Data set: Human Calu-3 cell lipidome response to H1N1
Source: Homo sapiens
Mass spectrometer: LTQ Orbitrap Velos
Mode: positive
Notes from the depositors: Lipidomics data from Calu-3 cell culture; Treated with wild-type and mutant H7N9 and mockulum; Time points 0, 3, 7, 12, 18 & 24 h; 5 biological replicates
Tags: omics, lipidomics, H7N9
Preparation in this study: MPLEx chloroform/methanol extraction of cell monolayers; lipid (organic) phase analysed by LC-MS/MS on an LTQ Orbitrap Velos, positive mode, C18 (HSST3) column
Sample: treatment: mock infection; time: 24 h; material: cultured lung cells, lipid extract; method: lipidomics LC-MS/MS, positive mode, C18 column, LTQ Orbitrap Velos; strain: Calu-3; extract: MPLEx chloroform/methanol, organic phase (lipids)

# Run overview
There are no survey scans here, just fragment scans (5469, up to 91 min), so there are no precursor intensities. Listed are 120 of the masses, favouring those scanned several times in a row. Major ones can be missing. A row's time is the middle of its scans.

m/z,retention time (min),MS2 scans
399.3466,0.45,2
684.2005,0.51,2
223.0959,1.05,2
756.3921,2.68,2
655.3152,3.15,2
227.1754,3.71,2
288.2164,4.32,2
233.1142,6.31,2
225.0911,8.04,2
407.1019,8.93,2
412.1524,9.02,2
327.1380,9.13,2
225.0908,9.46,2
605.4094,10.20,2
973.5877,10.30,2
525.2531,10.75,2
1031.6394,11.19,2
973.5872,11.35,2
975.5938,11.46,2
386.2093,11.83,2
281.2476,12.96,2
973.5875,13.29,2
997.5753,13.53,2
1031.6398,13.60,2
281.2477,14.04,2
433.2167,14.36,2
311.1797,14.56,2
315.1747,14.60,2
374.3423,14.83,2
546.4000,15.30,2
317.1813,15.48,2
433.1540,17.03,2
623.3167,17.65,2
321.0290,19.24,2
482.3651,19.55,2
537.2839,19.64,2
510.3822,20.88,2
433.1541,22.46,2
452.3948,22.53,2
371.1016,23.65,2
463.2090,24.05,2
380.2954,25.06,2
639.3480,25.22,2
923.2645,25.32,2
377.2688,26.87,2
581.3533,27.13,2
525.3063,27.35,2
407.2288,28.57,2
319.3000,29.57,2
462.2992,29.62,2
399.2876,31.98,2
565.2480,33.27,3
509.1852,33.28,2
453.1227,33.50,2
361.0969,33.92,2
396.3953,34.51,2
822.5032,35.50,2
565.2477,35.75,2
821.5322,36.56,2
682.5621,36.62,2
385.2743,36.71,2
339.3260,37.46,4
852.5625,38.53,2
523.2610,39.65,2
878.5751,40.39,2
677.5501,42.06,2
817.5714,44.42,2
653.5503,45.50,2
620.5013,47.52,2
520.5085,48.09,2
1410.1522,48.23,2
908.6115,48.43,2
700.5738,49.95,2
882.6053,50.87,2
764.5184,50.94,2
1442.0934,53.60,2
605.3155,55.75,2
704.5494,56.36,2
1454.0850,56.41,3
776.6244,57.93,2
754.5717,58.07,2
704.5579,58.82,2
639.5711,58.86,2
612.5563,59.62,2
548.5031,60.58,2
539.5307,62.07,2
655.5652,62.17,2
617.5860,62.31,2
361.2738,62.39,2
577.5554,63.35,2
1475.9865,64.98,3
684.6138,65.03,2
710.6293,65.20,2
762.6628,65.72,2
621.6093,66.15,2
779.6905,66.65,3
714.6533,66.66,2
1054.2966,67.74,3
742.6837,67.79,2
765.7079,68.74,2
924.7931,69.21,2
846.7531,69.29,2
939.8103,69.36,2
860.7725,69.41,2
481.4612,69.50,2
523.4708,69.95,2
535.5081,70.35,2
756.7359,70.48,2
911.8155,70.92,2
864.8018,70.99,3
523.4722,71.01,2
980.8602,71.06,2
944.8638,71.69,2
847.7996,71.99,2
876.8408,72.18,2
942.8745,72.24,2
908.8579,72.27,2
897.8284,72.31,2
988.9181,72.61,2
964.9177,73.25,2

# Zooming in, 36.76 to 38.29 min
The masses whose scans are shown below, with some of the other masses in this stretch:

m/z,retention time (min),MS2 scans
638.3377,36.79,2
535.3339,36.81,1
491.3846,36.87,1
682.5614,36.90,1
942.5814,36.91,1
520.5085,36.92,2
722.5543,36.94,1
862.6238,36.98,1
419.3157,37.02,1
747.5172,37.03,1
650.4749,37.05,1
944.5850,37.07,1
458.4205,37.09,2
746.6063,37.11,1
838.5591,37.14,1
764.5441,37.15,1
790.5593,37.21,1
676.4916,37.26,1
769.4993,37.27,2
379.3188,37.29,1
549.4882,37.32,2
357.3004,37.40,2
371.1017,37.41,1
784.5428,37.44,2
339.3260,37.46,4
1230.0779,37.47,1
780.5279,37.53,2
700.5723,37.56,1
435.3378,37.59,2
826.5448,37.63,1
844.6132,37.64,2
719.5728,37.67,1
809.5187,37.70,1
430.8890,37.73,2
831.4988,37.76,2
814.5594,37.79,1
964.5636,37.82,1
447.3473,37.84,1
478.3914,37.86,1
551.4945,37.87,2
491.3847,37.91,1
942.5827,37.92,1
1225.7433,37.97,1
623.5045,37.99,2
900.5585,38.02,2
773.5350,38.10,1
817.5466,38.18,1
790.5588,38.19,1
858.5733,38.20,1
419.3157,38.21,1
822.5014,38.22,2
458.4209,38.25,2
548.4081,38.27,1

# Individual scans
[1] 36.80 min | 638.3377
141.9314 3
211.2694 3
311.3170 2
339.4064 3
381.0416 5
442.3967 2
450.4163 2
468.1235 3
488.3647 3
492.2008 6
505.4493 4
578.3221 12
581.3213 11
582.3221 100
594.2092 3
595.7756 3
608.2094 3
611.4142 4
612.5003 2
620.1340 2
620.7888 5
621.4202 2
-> Best ion formula, uncertain: C33H54NO7P2+. This ion alone may not settle the call. Estimated probability 0.85.

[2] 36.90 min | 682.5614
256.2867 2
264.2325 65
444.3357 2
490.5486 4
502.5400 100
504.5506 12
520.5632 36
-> The ion is C40H76NO7+. A better scan would help confirm this.

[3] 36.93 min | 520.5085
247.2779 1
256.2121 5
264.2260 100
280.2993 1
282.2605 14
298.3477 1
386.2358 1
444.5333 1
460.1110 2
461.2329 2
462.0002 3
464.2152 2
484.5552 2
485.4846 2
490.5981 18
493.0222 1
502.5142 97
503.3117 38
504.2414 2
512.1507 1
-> The ion is C34H66NO2+. A better scan would help confirm this. Some main peaks are unassigned, so the spectrum may be mixed.

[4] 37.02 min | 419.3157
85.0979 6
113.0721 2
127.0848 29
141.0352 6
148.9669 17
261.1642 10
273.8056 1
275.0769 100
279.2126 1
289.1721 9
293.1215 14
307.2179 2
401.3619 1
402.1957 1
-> The ion is C26H43O4+. A better scan would help confirm this. Some main peaks are unassigned, so the spectrum may be mixed.

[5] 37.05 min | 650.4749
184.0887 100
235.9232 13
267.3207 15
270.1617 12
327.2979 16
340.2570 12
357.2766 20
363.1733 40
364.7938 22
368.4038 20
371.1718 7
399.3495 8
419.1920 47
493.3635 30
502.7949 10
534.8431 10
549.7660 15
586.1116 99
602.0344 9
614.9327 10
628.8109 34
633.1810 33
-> Best ion formula, uncertain: C34H69NO8P+. A better scan would help confirm this.

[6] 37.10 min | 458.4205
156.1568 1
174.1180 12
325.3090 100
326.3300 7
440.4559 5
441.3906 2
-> Best ion formula, uncertain: C27H56NO4+. Estimated probability 0.89.

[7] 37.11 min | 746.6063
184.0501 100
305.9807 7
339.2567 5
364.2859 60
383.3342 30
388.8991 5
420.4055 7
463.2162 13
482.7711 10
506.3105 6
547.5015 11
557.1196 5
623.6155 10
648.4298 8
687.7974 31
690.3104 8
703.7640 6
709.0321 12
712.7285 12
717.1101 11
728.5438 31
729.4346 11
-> Best ion formula, uncertain: C42H85NO7P+.

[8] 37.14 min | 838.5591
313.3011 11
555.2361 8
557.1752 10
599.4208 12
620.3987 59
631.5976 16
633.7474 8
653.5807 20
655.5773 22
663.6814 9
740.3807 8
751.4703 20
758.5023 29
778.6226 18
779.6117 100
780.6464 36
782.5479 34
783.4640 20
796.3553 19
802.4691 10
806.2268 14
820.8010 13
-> Peaks explained: 599.4208 C37H60O4P+, 555.2361 C27H40O10P+. Best ion formula, uncertain: C46H81NO10P+.

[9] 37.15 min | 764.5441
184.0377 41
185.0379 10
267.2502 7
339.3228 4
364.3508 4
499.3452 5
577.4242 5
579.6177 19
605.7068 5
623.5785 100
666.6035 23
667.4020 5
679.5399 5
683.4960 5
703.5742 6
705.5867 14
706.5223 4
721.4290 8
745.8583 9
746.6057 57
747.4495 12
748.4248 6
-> Peaks explained: 577.4242 C31H62O7P+, 184.0377 C4H11NO5P+. Best ion formula, uncertain: C40H79NO10P+. Estimated probability 0.53.

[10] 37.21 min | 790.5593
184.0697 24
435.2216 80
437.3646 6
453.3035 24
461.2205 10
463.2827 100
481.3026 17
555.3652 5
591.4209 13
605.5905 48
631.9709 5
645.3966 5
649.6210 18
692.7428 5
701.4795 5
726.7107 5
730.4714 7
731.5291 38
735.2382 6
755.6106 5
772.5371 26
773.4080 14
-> Best ion formula, uncertain: C42H81NO10P+.

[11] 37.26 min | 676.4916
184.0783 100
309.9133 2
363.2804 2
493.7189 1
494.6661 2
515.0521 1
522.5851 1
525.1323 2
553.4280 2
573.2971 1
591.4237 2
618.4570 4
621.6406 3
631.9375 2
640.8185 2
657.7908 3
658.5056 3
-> The ion is C36H71NO8P+. Some main peaks are unassigned, so the spectrum may be mixed.

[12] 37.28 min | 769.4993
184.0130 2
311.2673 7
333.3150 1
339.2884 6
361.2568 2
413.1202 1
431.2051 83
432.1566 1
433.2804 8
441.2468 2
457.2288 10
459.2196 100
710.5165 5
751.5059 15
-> Best ion formula, uncertain: C40H75NaO10P+. This ion alone may not settle the call.

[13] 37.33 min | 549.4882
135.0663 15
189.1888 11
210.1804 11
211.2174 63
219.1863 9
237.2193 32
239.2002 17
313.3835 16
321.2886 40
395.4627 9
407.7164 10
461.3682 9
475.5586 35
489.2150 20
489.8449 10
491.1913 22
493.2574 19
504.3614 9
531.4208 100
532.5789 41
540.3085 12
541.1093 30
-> The ion is C35H65O4+. A better scan would help confirm this.

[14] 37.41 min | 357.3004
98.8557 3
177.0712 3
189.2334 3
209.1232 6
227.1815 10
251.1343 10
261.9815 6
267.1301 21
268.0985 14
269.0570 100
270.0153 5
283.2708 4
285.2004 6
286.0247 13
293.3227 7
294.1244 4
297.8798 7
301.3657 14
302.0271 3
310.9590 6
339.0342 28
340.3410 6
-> Best ion formula, uncertain: C21H41O4+. A better scan would help confirm this.

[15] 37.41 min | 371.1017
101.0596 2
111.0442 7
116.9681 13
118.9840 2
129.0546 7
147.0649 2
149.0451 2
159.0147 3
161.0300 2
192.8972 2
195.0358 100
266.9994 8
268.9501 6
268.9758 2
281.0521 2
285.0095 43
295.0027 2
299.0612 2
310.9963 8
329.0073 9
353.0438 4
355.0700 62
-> Likely siloxane background ion. Estimated probability 0.95.

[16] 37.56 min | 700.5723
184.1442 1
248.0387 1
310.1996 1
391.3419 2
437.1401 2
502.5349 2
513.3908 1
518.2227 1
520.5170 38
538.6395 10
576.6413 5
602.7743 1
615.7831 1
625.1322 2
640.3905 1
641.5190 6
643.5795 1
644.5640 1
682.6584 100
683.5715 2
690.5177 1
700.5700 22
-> Best ion formula, uncertain: C40H78NO8+. Some main peaks are unassigned, so the spectrum may be mixed.

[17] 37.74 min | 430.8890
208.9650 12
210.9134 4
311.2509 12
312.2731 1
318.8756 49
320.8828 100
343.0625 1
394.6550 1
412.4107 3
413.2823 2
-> Likely inorganic or metal-containing ion. A better scan would help confirm this. Estimated probability 0.78.

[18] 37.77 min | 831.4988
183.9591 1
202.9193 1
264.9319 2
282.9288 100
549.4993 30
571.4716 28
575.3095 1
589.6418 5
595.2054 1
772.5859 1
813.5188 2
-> The ion is C41H77NaO13P+. A better scan would help confirm this. Some main peaks are unassigned, so the spectrum may be mixed.

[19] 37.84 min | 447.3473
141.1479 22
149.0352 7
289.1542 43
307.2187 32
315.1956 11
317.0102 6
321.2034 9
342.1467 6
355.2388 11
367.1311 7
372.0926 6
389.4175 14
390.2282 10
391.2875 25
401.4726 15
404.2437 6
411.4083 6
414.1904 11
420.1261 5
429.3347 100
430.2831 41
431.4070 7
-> The ion is C28H47O4+.

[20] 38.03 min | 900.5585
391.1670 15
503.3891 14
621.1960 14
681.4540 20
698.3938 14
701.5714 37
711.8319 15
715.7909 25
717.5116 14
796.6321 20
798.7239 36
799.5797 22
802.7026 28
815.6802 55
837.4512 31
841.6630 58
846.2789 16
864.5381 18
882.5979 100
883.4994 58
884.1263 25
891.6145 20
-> Precursor loses 2 H2O to 864.5381. Best ion formula, uncertain: C47H83NO13P+. This ion alone may not settle the call.

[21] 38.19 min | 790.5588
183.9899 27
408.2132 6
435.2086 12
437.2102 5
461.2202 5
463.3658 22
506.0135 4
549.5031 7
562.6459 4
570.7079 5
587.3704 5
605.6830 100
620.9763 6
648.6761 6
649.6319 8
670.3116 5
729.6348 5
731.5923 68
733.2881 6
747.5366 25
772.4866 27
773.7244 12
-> Best ion formula, uncertain: C42H81NO10P+.

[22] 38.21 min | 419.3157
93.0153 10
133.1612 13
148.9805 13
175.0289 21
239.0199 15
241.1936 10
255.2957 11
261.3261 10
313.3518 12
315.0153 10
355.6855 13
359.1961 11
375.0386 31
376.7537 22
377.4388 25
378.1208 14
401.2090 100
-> Best ion formula, uncertain: C26H43O4+. A better scan would help confirm this.

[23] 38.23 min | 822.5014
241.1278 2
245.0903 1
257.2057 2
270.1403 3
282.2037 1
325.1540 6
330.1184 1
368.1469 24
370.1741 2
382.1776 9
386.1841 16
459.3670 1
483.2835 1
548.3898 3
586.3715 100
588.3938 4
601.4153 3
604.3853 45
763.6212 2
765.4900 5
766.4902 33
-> Likely formula C48H69N3O7 ([M+Na]+, ion C48H69N3NaO7+). A better scan would help confirm this. Estimated probability 0.83.
Structure candidates for C48H69N3O7 [M+Na]+, most likely first: CC(C)(C)c1cc(Cn2c(=O)n(Cc3cc(C(C)(C)C)c(O)c(C(C)(C)C)c3)c(=O)n(Cc3cc(C(C)(C)C)c(O)c(C(C)(C)CO)c3)c2=O)cc(C(C)(C)C)c1O (in silico) 0.05; CC(C)(C)c1cc(Cn2c(=O)n(Cc3cc(C(C)(C)C)c(O)c(C(C)(C)C)c3)c(=O)n(C(O)c3cc(C(C)(C)C)c(O)c(C(C)(C)C)c3)c2=O)cc(C(C)(C)C)c1O (in silico) 0.03; CC(C)(C)c1cc(Cn2c(=O)n(Cc3cc(C(C)(C)C)c(O)c(C(C)(C)C)c3)c(=O)n(Cc3cc(C(C)(C)C)c(O)c(C(C)(C)C)c3O)c2=O)cc(C(C)(C)C)c1O (in silico) 0.03; none of these 0.89

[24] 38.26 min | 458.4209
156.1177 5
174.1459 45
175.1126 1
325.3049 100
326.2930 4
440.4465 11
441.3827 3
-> The ion is C27H56NO4+. A better scan would help confirm this. Some main peaks are unassigned, so the spectrum may be mixed.

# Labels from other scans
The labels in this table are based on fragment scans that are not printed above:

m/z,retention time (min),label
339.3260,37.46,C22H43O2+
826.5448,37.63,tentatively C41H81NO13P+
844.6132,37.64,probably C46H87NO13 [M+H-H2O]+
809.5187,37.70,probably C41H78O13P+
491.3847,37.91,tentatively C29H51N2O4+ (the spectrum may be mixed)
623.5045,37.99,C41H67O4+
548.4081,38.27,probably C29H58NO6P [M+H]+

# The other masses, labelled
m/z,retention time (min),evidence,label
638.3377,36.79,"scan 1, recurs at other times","tentatively C33H54NO7P2+ (perhaps background, or a peak's tail)"
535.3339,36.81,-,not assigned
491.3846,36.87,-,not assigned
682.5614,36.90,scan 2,probably C40H76NO7+
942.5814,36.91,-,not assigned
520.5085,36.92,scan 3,probably C34H66NO2+ (the spectrum may be mixed)
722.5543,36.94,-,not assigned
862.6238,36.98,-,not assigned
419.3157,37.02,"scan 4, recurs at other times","probably C26H43O4+ (the spectrum may be mixed) (perhaps background, or a peak's tail)"
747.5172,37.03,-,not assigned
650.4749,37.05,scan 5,tentatively C34H69NO8P+
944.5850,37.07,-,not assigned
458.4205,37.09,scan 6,tentatively C27H56NO4+
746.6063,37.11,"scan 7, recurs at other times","tentatively C42H85NO7P+ (perhaps background, or a peak's tail)"
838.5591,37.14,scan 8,tentatively C46H81NO10P+
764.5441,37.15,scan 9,tentatively C40H79NO10P+
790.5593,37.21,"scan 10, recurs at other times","tentatively C42H81NO10P+ (perhaps background, or a peak's tail)"
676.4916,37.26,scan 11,probably C36H71NO8P+ (the spectrum may be mixed)
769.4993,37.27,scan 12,tentatively C40H75NaO10P+
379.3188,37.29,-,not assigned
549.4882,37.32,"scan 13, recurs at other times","probably C35H65O4+ (perhaps background, or a peak's tail)"
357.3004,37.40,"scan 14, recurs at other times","tentatively C21H41O4+ (perhaps background, or a peak's tail)"
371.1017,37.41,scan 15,probably a siloxane background ion
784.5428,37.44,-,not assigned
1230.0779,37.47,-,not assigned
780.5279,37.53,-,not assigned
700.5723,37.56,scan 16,tentatively C40H78NO8+ (the spectrum may be mixed)
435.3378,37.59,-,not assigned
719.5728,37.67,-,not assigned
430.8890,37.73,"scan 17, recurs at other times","probably an inorganic or metal-containing ion (perhaps background, or a peak's tail)"
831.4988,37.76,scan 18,probably C41H77NaO13P+ (the spectrum may be mixed)
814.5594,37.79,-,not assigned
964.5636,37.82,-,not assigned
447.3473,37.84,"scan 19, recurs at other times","probably C28H47O4+ (perhaps background, or a peak's tail)"
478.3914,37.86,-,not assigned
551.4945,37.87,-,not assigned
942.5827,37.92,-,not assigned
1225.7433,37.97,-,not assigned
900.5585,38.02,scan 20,tentatively C47H83NO13P+
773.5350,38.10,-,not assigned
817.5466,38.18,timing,probably [M+NH4]+ of the molecule that gives 822.5014 (C48H69N3O7)
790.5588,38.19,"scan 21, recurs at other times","tentatively C42H81NO10P+ (perhaps background, or a peak's tail)"
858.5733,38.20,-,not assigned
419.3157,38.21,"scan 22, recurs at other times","tentatively C26H43O4+ (perhaps background, or a peak's tail)"
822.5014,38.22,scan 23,probably C48H69N3O7 [M+Na]+
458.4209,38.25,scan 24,probably C27H56NO4+ (the spectrum may be mixed)

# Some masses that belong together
- At 38.22 min, 2 masses probably come from one molecule, C48H69N3O7: 822.5014 [M+Na]+ and 817.5466 [M+NH4]+.